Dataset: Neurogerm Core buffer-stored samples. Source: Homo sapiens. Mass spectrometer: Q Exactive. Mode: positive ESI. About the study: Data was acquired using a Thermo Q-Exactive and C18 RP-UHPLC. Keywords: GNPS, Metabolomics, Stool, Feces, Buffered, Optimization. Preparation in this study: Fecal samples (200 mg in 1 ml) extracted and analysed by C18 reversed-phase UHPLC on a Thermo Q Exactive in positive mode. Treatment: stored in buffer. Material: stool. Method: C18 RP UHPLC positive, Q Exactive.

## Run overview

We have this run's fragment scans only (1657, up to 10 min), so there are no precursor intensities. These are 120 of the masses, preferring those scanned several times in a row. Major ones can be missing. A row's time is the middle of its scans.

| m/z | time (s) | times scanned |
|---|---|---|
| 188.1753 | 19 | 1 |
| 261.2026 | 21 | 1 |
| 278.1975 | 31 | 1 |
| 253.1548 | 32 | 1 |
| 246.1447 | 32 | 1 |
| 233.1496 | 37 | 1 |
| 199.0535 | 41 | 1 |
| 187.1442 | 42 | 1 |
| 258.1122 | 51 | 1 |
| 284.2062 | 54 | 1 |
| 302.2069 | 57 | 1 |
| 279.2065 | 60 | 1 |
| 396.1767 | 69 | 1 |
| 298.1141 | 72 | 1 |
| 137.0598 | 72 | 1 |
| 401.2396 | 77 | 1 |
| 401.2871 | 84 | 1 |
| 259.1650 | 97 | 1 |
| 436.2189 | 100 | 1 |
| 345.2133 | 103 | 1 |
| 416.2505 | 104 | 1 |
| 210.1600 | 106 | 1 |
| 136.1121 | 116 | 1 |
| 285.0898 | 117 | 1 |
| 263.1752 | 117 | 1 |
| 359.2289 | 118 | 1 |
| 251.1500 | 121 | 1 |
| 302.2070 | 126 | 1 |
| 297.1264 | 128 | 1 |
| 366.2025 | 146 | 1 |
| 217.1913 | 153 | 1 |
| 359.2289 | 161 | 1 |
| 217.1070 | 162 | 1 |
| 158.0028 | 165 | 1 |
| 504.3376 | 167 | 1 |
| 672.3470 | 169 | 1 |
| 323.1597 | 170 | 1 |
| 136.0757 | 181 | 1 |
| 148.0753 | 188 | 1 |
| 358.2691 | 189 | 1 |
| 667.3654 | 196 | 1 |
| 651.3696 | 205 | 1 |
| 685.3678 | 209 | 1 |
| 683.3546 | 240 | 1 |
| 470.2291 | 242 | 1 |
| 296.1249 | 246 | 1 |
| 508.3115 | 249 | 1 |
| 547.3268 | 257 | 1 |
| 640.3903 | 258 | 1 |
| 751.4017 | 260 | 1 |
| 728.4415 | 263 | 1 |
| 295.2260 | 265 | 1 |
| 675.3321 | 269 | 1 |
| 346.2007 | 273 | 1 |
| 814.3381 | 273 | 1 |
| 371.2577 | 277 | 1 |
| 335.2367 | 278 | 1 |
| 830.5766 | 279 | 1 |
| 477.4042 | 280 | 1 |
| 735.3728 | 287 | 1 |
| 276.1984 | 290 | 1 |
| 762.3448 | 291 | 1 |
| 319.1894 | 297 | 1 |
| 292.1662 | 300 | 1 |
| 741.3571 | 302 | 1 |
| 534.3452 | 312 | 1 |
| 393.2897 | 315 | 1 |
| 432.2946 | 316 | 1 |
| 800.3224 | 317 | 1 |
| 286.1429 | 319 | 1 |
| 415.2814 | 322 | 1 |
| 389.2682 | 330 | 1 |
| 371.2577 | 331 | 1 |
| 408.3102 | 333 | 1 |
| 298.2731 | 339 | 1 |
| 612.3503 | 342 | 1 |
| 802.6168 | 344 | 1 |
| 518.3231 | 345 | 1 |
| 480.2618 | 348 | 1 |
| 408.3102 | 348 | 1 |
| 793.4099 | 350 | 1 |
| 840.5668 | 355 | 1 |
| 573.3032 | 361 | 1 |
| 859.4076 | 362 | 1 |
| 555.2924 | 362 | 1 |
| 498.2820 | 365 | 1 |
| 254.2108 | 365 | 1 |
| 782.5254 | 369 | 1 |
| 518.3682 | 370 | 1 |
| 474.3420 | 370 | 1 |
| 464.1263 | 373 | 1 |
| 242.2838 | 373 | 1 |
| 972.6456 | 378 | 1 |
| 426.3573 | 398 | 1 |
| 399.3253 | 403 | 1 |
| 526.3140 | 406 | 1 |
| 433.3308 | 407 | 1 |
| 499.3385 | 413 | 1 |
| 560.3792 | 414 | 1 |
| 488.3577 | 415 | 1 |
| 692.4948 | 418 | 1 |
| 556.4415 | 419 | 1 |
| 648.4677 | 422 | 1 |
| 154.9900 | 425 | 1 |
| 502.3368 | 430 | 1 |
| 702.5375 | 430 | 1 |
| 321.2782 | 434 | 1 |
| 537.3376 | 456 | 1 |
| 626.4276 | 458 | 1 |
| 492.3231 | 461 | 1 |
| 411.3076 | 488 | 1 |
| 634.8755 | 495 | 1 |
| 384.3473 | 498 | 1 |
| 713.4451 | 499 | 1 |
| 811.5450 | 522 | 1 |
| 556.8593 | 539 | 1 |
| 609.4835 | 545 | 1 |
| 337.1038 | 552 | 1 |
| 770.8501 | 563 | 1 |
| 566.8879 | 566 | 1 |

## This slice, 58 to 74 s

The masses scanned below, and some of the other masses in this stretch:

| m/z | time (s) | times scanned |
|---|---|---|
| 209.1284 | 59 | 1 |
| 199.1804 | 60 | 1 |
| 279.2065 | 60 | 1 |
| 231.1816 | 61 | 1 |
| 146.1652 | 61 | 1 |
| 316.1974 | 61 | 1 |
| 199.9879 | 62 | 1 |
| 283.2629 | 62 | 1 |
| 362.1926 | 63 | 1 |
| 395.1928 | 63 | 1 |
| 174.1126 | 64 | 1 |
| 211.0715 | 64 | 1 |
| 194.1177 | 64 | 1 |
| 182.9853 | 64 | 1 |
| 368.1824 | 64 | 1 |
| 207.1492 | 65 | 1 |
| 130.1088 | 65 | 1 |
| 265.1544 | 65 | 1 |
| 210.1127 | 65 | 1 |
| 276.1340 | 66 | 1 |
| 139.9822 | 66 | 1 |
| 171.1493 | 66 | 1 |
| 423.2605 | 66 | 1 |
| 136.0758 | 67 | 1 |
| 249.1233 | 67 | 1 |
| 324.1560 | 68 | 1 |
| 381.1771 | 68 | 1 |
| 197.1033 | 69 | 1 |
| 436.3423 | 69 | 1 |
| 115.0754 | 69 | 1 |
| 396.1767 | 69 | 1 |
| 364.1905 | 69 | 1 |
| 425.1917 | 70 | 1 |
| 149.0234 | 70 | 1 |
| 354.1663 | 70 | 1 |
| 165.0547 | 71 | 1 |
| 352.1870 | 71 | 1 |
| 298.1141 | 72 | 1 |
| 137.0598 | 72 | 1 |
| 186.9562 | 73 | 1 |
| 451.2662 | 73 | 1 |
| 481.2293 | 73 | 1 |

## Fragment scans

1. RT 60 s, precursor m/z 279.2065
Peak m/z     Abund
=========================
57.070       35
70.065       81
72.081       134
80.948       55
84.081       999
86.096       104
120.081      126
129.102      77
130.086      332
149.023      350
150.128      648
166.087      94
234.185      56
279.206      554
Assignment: The ion is C16H27N2O2+. (p = 0.99). Class: Carboxylic acids and derivatives.
Peak assignments: 279.206: precursor | 234.185: C15H24NO+ (CH3NO lost) | 166.087: C9H12NO2+ | 150.128: C10H16N+ | 130.086: C6H12NO2+ | 129.102: C6H13N2O+ | 120.081: C8H10N+ | 86.096: C5H12N+ | 84.081: C5H10N+ | 72.081: C4H10N+ | 70.065: C4H8N+

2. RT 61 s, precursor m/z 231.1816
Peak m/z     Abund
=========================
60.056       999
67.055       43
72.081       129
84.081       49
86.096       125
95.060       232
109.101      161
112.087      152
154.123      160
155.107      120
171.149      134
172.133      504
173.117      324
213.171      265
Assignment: C10H23N4O2+; most likely C10H22N4O2 as [M+H]+. No structure assigned. (p = 0.92).
Peak assignments: 213.171: C10H21N4O+ (H2O lost) | 172.133: C9H18NO2+ (CH5N3 lost) | 171.149: C9H19N2O+ (CH4N2O lost) | 154.123: C9H16NO+ (CH7N3O lost) | 112.087: C5H10N3+ | 109.101: C8H13+ | 95.060: C5H7N2+ | 86.096: C5H12N+ | 84.081: C5H10N+ | 72.081: C4H10N+ | 67.055: C5H7+

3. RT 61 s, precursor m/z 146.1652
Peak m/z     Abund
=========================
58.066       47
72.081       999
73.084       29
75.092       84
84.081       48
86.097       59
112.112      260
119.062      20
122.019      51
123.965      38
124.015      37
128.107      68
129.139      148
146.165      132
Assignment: [M+H]+ of spermidine (C7H19N3); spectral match. NCCCCNCCCN. Compound class: Organic nitrogen compounds > Organonitrogen compounds.
Peak assignments: 146.165: precursor | 129.139: C7H17N2+ (NH3 lost) | 75.092: C3H11N2+ (C4H9N lost) | 72.081: C4H10N+ (C3H10N2 lost) | 58.066: C3H8N+ (C4H12N2 lost)

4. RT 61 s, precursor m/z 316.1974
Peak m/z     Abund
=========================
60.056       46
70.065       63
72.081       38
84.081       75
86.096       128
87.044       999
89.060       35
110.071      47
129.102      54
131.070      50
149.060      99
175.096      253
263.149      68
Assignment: By mass alone: 129.102 C6H13N2O+, 87.044 C4H7O2+, 86.096 C5H12N+, 84.081 C5H10N+, 70.065 C4H8N+. Formula candidates: C13H26N5O4+ 0.27. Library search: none.

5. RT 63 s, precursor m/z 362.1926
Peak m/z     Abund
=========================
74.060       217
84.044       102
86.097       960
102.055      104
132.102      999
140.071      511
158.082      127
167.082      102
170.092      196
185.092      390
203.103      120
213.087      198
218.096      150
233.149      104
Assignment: C15H28N3O7+; most likely C15H27N3O7 as [M+H]+. No structure assigned. (p = 0.97).
Possible structures for C15H27N3O7 [M+H]+ (probability): Glu-Thr-Leu, CC(C)CC(NC(=O)C(NC(=O)C(N)CCC(=O)O)C(C)O)C(=O)O, p=0.07 | Glu-Thr-Ile, CCC(C)C(NC(=O)C(NC(=O)C(N)CCC(=O)O)C(C)O)C(=O)O, p=0.04 | not listed, p=0.89
Peak assignments: 233.149: C10H21N2O4+ | 213.087: C9H13N2O4+ | 203.103: C8H15N2O4+ | 185.092: C8H13N2O3+ | 170.092: C7H12N3O2+ | 167.082: C8H11N2O2+ | 158.082: C7H12NO3+ | 140.071: C7H10NO2+ | 132.102: C6H14NO2+ | 102.055: C4H8NO2+ | 86.097: C5H12N+ | 84.044: C4H6NO+ | 74.060: C3H8NO+

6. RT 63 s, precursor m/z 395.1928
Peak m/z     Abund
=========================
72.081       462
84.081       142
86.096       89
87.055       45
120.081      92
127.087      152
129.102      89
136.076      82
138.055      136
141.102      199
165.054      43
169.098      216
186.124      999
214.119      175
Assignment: [M+H]+ of C18H26N4O6; a weak lead is Asn-Val-Tyr, CC(C)C(NC(=O)C(N)CC(N)=O)C(=O)NC(Cc1ccc(O)cc1)C(=O)O or something close to it. (p = 0.53).
Peak assignments: 214.119: C9H16N3O3+ | 186.124: C8H16N3O2+ | 169.098: C8H13N2O2+ | 165.054: C9H9O3+ | 141.102: C7H13N2O+ | 138.055: C7H8NO2+ | 136.076: C8H10NO+ | 129.102: C6H13N2O+ | 127.087: C6H11N2O+ | 120.081: C8H10N+ | 87.055: C3H7N2O+ | 86.096: C5H12N+ | 84.081: C5H10N+ | 72.081: C4H10N+

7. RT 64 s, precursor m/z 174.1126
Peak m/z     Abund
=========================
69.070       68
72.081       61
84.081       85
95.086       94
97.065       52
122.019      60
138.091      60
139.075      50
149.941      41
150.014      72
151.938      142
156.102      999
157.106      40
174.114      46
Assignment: C8H16NO3+; most likely C8H15NO3 as [M+H]+. No structure assigned. (p = 0.92).
Peak assignments: 174.114: precursor | 156.102: C8H14NO2+ (H2O lost) | 139.075: C8H11O2+ (H2O + NH3 lost) | 138.091: C8H12NO+ (2 H2O lost) | 97.065: C6H9O+ (C2H7NO2 lost) | 95.086: C7H11+ (CH5NO3 lost) | 84.081: C5H10N+ (C3H6O3 lost) | 72.081: C4H10N+ | 69.070: C5H9+

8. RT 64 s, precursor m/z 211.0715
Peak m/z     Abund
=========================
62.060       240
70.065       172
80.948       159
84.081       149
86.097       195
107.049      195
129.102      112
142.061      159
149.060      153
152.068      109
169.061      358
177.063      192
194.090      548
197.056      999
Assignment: Best ion formula, uncertain: C9H11N2O4+.

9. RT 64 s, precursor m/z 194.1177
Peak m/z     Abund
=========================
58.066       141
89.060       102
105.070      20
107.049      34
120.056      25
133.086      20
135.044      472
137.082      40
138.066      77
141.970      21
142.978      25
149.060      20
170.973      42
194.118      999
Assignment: Best ion formula, uncertain: C11H16NO2+. (p = 0.66).
Possible structures for C11H16NO2 [M]+ (probability): (3-carboxyphenyl)methyl-trimethylazanium, C[N+](C)(C)Cc1cccc(C(=O)O)c1, p=0.41 | (4-carboxyphenyl)methyl-trimethylazanium, C[N+](C)(C)Cc1ccc(C(=O)O)cc1, p=0.05 | not listed, p=0.54
Peak assignments: 194.118: precursor | 149.060: C9H9O2+ (C2H7N lost) | 135.044: C8H7O2+ (C3H9N lost) | 107.049: C7H7O+ (C4H9NO lost) | 105.070: C8H9+ (C3H7NO2 lost) | 58.066: C3H8N+

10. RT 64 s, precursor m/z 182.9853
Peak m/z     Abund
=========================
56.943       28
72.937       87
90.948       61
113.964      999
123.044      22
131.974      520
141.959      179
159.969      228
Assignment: Reads as inorganic or metal-containing ion. (p = 0.80)

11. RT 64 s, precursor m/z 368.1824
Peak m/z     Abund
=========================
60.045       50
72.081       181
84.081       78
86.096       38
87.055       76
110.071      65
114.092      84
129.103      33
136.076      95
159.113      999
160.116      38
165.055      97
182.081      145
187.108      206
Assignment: [M+H]+ of C17H25N3O6; a weak lead is Ser-Val-Tyr, CC(C)C(NC(=O)C(N)CO)C(=O)NC(Cc1ccc(O)cc1)C(=O)O or something close to it. (p = 0.52).
Possible structures for C17H25N3O6 [M+H]+ (probability): Ser-Val-Tyr, CC(C)C(NC(=O)C(N)CO)C(=O)NC(Cc1ccc(O)cc1)C(=O)O, p=0.28 | Val-Ser-Tyr, CC(C)C(N)C(=O)NC(CO)C(=O)NC(Cc1ccc(O)cc1)C(=O)O, p=0.05 | not listed, p=0.67
Peak assignments: 187.108: C8H15N2O3+ | 182.081: C9H12NO3+ | 165.055: C9H9O3+ | 159.113: C7H15N2O2+ | 136.076: C8H10NO+ | 114.092: C6H12NO+ | 110.071: C5H8N3+ | 87.055: C3H7N2O+ | 84.081: C5H10N+ | 72.081: C4H10N+ | 60.045: C2H6NO+

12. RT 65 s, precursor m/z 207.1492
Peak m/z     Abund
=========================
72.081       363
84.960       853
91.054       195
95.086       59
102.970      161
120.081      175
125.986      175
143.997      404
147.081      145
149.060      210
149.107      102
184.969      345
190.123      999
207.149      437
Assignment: C12H19N2O+; most likely C12H18N2O as [M+H]+. No structure assigned.

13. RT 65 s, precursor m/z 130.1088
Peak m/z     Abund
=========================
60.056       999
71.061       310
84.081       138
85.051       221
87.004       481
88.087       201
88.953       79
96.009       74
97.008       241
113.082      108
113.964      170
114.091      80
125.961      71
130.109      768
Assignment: C4H12N5+; most likely C4H11N5 as [M+H]+. No structure assigned. (p = 0.93). Class: Organonitrogen compounds.
Possible structures for C4H11N5 [M+H]+ (probability): 1-(diaminomethylidene)-2-ethylguanidine, CCN=C(N)N=C(N)N, p=0.10 | not listed, p=0.90
Peak assignments: 130.109: precursor | 113.082: C4H9N4+ (NH3 lost) | 88.087: C3H10N3+ (CH2N2 lost) | 71.061: C3H7N2+ (CH5N3 lost)

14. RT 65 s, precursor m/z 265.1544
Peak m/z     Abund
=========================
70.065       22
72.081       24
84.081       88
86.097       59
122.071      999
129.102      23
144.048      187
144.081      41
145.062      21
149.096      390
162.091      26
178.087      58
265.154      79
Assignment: Best ion formula, uncertain: C14H21N2O3+. A better scan would help confirm this.

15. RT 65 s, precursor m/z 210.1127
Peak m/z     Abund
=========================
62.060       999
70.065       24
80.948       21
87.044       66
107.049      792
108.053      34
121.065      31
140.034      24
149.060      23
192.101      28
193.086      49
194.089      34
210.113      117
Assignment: C11H16NO3+; most likely C11H15NO3 as [M+H]+. No structure assigned. (p = 1.00).
Possible structures for C11H15NO3 [M+H]+ (probability): N-(2-hydroxyethyl)-3-(4-hydroxyphenyl)propanamide, O=C(CCc1ccc(O)cc1)NCCO, p=0.28 | NCCOC(=O)CCc1ccc(O)cc1 (in silico), p=0.11 | not listed, p=0.61
Peak assignments: 210.113: precursor | 193.086: C11H13O3+ (NH3 lost) | 107.049: C7H7O+ | 87.044: C4H7O2+ | 62.060: C2H8NO+

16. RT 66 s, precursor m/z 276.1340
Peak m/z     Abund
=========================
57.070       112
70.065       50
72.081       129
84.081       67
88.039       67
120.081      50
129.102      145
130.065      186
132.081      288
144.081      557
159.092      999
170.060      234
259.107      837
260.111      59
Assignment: [M+H]+ of C14H17N3O3; probably tryptophylalanine, CC(NC(=O)C(N)Cc1c[nH]c2ccccc12)C(=O)O or a near isomer. (p = 0.74). Class: Carboxylic acids and derivatives.
Peak assignments: 259.107: C14H15N2O3+ (NH3 lost) | 170.060: C11H8NO+ | 159.092: C10H11N2+ | 144.081: C10H10N+ | 132.081: C9H10N+ | 130.065: C9H8N+ | 129.102: C6H13N2O+ | 120.081: C8H10N+ | 88.039: C3H6NO2+ | 84.081: C5H10N+ | 72.081: C4H10N+ | 70.065: C4H8N+ | 57.070: C4H9+

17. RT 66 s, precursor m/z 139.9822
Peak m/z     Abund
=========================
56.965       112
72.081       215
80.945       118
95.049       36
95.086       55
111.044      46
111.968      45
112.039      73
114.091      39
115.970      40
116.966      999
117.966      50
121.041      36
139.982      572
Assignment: Reads as inorganic or metal-containing ion. A better scan would help confirm this. (p = 0.78)

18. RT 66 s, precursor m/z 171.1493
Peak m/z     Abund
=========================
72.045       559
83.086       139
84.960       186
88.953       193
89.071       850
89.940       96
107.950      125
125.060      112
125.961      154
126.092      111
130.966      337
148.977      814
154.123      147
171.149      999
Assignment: Tentatively 3-Cyclohexyl-1,1-dimethylurea, CN(C)C(=O)NC1CCCCC1 (C9H18N2O, [M+H]+).

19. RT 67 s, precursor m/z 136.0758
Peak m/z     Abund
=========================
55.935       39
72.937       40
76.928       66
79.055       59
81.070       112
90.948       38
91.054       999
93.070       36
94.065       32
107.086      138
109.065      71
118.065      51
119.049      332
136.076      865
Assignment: The ion is C8H10NO+. (p = 1.00).
Peak assignments: 136.076: precursor | 119.049: C8H7O+ (NH3 lost) | 118.065: C8H8N+ (H2O lost) | 109.065: C7H9O+ (HCN lost) | 91.054: C7H7+ (CH3NO lost) | 81.070: C6H9+ (C2HNO lost) | 79.055: C6H7+ (C2H3NO lost)

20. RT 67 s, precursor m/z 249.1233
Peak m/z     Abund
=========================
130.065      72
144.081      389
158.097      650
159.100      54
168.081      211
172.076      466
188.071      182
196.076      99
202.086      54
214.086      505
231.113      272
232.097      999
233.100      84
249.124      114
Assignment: C13H17N2O3+; most likely C13H16N2O3 as [M+H]+. No structure assigned. (p = 0.80).
Possible structures for C13H16N2O3 [M+H]+ (probability): 2-amino-3-[2-(2-hydroxyethyl)-1H-indol-3-yl]propanoic acid, NC(Cc1c(CCO)[nH]c2ccccc12)C(=O)O, p=0.19 | NC(CC12OCCC1Nc1ccccc12)C(=O)O, p=0.03 | NC(CC12CCOC1Nc1ccccc12)C(=O)O, p=0.03 | not listed, p=0.75
Peak assignments: 249.124: precursor | 232.097: C13H14NO3+ (NH3 lost) | 231.113: C13H15N2O2+ (H2O lost) | 214.086: C13H12NO2+ (H2O + NH3 lost) | 202.086: C12H12NO2+ (CH5NO lost) | 196.076: C13H10NO+ (2 H2O + NH3 lost) | 188.071: C11H10NO2+ (C2H7NO lost) | 172.076: C11H10NO+ (C2H7NO2 lost) | 168.081: C12H10N+ | 158.097: C11H12N+ (C2H5NO3 lost) | 144.081: C10H10N+ | 130.065: C9H8N+

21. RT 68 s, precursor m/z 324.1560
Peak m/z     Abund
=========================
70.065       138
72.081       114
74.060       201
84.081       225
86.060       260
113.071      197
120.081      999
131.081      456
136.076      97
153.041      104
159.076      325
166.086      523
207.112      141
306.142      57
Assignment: [M+H]+ of C15H21N3O5; probably Ala-Ser-Phe, CC(N)C(=O)NC(CO)C(=O)NC(Cc1ccccc1)C(=O)O or a near isomer. (p = 0.74). Class: Polypeptides.
Peak assignments: 207.112: C11H15N2O2+ | 166.086: C9H12NO2+ | 159.076: C6H11N2O3+ | 136.076: C8H10NO+ | 131.081: C5H11N2O2+ | 120.081: C8H10N+ | 113.071: C5H9N2O+ | 86.060: C4H8NO+ | 84.081: C5H10N+ | 74.060: C3H8NO+ | 72.081: C4H10N+ | 70.065: C4H8N+

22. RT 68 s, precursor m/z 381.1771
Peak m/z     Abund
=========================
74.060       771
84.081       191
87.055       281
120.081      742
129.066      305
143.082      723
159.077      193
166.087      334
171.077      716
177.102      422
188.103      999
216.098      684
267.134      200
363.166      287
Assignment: [M+H]+ of C17H24N4O6; probably Asn-Thr-Phe, CC(O)C(NC(=O)C(N)CC(N)=O)C(=O)NC(Cc1ccccc1)C(=O)O or a near isomer. (p = 0.71). Class: Polypeptides.
Peak assignments: 363.166: C17H23N4O5+ (H2O lost) | 267.134: C13H19N2O4+ | 216.098: C8H14N3O4+ | 188.103: C7H14N3O3+ | 177.102: C10H13N2O+ | 171.077: C7H11N2O3+ | 166.087: C9H12NO2+ | 159.077: C6H11N2O3+ | 143.082: C6H11N2O2+ | 129.066: C5H9N2O2+ | 120.081: C8H10N+ | 87.055: C3H7N2O+ | 84.081: C5H10N+ | 74.060: C3H8NO+

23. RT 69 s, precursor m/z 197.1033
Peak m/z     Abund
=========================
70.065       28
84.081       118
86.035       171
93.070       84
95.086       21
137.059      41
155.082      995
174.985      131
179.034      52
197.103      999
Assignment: By mass alone: 155.082 C7H11N2O2+, 93.070 C7H9+, 84.081 C5H10N+. Formula candidates: C8H13N4O2+ 0.38. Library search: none.

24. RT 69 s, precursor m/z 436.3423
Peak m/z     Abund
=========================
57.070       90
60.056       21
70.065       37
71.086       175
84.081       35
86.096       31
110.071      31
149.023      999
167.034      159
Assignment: C26H46NO4+; most likely C26H42O4 as [M+NH4]+. No structure assigned. (p = 0.99). Class: Benzene and substituted derivatives.
Peak assignments: 167.034: C8H7O4+ | 149.023: C8H5O3+ | 71.086: C5H11+ | 57.070: C4H9+

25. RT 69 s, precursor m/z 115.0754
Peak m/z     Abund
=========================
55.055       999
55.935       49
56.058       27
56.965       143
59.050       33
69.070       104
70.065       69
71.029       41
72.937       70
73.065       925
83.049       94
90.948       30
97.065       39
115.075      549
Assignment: C6H11O2+; most likely C6H10O2 as [M+H]+. No structure assigned. (p = 0.78).
Possible structures for C6H10O2 [M+H]+ (probability): Methyl 4-pentenoate, C=CCCC(=O)OC, p=0.10 | not listed, p=0.90
Peak assignments: 115.075: precursor | 83.049: C5H7O+ (CH4O lost) | 73.065: C4H9O+ (C2H2O lost) | 69.070: C5H9+ (CH2O2 lost) | 55.055: C4H7+ (C2H4O2 lost)

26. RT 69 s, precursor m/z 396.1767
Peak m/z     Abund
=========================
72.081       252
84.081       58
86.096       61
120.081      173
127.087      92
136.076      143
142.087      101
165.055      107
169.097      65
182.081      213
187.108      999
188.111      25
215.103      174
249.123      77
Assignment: [M+H]+ of C18H25N3O7; a weak lead is Asp-Val-Tyr, CC(C)C(NC(=O)C(N)CC(=O)O)C(=O)NC(Cc1ccc(O)cc1)C(=O)O or something close to it. (p = 0.61). Class: Polypeptides.
Peak assignments: 249.123: C13H17N2O3+ | 215.103: C9H15N2O4+ | 187.108: C8H15N2O3+ | 182.081: C9H12NO3+ | 169.097: C8H13N2O2+ | 165.055: C9H9O3+ | 142.087: C7H12NO2+ | 136.076: C8H10NO+ | 127.087: C6H11N2O+ | 120.081: C8H10N+ | 86.096: C5H12N+ | 84.081: C5H10N+ | 72.081: C4H10N+

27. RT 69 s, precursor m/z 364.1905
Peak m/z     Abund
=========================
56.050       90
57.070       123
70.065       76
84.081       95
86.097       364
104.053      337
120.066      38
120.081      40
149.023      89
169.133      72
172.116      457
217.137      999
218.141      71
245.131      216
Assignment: C15H30N3O5S+; most likely C15H29N3O5S as [M+H]+. No structure assigned. (p = 0.99).
Peak assignments: 245.131: C11H21N2O2S+ | 217.137: C10H21N2OS+ | 172.116: C9H18NS+ | 169.133: C9H17N2O+ | 149.023: C8H5O3+ | 104.053: C4H10NS+ | 86.097: C5H12N+ | 84.081: C5H10N+ | 70.065: C4H8N+ | 57.070: C4H9+ | 56.050: C3H6N+

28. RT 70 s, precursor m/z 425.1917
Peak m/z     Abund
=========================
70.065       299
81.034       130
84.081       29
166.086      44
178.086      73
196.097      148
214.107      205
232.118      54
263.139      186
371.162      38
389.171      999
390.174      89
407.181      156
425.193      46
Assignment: C20H29N2O8+; most likely C20H28N2O8 as [M+H]+. No structure assigned. (p = 1.00). Class: Carboxylic acids and derivatives.
Possible structures for C20H28N2O8 [M+H]+ (probability): O=C(O)C(Cc1ccccc1)NC(=O)C1CCCN1CC(=O)C(O)C(O)C(O)CO (in silico), p=0.10 | O=C(O)C(Cc1ccccc1)NC(=O)C1CCCN1CC1(O)OC(CO)C(O)C1O (in silico), p=0.09 | not listed, p=0.81
Peak assignments: 425.193: precursor | 407.181: C20H27N2O7+ (H2O lost) | 389.171: C20H25N2O6+ (2 H2O lost) | 263.139: C14H19N2O3+ | 232.118: C10H18NO5+ | 214.107: C10H16NO4+ | 196.097: C10H14NO3+ | 178.086: C10H12NO2+ | 166.086: C9H12NO2+ | 81.034: C5H5O+ | 70.065: C4H8N+

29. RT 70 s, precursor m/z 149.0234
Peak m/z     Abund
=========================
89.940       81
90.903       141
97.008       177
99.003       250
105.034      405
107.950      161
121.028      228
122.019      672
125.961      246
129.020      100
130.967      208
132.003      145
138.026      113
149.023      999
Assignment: Best ion formula, uncertain: C8H5O3+. The call may need more than this one scan.

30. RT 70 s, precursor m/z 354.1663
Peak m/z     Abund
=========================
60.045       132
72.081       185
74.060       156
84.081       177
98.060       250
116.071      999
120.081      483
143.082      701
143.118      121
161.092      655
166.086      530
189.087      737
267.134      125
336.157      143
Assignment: [M+H]+ of C16H23N3O6; probably Ser-Thr-Phe, CC(O)C(NC(=O)C(N)CO)C(=O)NC(Cc1ccccc1)C(=O)O or a near isomer. (p = 0.73). Class: Polypeptides.
Peak assignments: 336.157: C16H22N3O5+ (H2O lost) | 267.134: C13H19N2O4+ (C3H5NO2 lost) | 189.087: C7H13N2O4+ | 166.086: C9H12NO2+ | 161.092: C6H13N2O3+ | 143.118: C7H15N2O+ | 143.082: C6H11N2O2+ | 120.081: C8H10N+ | 116.071: C5H10NO2+ | 98.060: C5H8NO+ | 84.081: C5H10N+ | 74.060: C3H8NO+ | 72.081: C4H10N+ | 60.045: C2H6NO+

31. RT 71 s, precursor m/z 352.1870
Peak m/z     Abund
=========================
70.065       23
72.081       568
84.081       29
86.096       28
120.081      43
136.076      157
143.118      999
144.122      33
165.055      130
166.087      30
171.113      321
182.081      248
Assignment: [M+H]+ of C17H25N3O5; a weak lead is Ala-Val-Tyr, CC(N)C(=O)NC(C(=O)NC(Cc1ccc(O)cc1)C(=O)O)C(C)C or something close to it. (p = 0.51).
Peak assignments: 182.081: C9H12NO3+ | 171.113: C8H15N2O2+ | 165.055: C9H9O3+ | 143.118: C7H15N2O+ | 136.076: C8H10NO+ | 120.081: C8H10N+ | 72.081: C4H10N+

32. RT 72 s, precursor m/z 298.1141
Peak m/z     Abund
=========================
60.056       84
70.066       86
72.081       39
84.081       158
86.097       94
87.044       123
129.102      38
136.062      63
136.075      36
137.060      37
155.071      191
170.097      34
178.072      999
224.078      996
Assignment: Best ion formula, uncertain: C11H16N5O5+. (p = 0.82).
Peak assignments: 224.078: C8H10N5O3+ (C3H6O2 lost) | 178.072: C7H8N5O+ | 155.071: C8H11O3+ | 136.062: C5H6N5+ | 87.044: C4H7O2+ | 86.097: C5H12N+ | 84.081: C5H10N+ | 70.066: C4H8N+

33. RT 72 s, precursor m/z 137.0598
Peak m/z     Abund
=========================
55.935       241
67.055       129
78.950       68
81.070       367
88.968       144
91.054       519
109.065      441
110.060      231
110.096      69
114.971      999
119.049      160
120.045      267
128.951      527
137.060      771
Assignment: The ion is C8H9O2+.

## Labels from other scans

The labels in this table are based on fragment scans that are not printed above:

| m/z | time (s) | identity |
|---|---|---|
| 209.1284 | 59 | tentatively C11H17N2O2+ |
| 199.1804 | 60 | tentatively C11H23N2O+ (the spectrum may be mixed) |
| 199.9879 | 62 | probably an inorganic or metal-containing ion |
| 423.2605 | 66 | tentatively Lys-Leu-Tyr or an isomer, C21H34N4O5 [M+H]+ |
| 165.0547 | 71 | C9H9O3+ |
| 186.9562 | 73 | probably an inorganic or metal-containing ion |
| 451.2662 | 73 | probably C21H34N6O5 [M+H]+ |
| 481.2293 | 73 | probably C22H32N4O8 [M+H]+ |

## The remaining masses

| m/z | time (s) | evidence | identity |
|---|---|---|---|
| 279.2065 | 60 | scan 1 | C16H27N2O2+ |
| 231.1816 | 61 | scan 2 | probably C10H22N4O2 [M+H]+ |
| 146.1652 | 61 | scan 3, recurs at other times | putatively spermidine, C7H19N3 [M+H]+ (perhaps background, or a peak's tail) |
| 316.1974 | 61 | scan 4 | unassigned |
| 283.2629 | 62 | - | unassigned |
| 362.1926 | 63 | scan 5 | probably C15H27N3O7 [M+H]+ |
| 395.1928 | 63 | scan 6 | tentatively Asn-Val-Tyr or an isomer, C18H26N4O6 [M+H]+ |
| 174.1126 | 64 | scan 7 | probably C8H15NO3 [M+H]+ |
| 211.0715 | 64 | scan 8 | tentatively C9H11N2O4+ |
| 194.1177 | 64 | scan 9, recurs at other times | tentatively C11H16NO2+ (perhaps background, or a peak's tail) |
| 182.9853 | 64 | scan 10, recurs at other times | probably an inorganic or metal-containing ion (perhaps background, or a peak's tail) |
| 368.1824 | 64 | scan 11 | tentatively Ser-Val-Tyr or an isomer, C17H25N3O6 [M+H]+ |
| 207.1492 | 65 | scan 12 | probably C12H18N2O [M+H]+ |
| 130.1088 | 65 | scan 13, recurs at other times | probably C4H11N5 [M+H]+ (perhaps background, or a peak's tail) |
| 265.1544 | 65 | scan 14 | tentatively C14H21N2O3+ |
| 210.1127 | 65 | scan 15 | probably C11H15NO3 [M+H]+ |
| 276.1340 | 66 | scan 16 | likely tryptophylalanine or an isomer, C14H17N3O3 [M+H]+ |
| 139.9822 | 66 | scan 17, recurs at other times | probably an inorganic or metal-containing ion (perhaps background, or a peak's tail) |
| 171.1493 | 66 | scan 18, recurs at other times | tentatively 3-Cyclohexyl-1,1-dimethylurea, C9H18N2O [M+H]+ (perhaps background, or a peak's tail) |
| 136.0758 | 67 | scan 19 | C8H10NO+ |
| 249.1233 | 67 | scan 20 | probably C13H16N2O3 [M+H]+ |
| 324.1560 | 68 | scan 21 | likely Ala-Ser-Phe or an isomer, C15H21N3O5 [M+H]+ |
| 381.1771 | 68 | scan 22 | likely Asn-Thr-Phe or an isomer, C17H24N4O6 [M+H]+ |
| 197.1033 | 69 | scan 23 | unassigned |
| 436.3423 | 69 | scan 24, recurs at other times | probably C26H42O4 [M+NH4]+ (perhaps background, or a peak's tail) |
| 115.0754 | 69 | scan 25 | probably C6H10O2 [M+H]+ |
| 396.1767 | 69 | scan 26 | tentatively Asp-Val-Tyr or an isomer, C18H25N3O7 [M+H]+ |
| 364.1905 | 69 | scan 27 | probably C15H29N3O5S [M+H]+ |
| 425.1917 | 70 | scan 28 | probably C20H28N2O8 [M+H]+ |
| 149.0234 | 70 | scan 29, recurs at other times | tentatively C8H5O3+ (perhaps background, or a peak's tail) |
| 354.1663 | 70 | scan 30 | likely Ser-Thr-Phe or an isomer, C16H23N3O6 [M+H]+ |
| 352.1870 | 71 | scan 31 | tentatively Ala-Val-Tyr or an isomer, C17H25N3O5 [M+H]+ |
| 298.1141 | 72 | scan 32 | tentatively C11H16N5O5+ |
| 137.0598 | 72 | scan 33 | probably C8H9O2+ |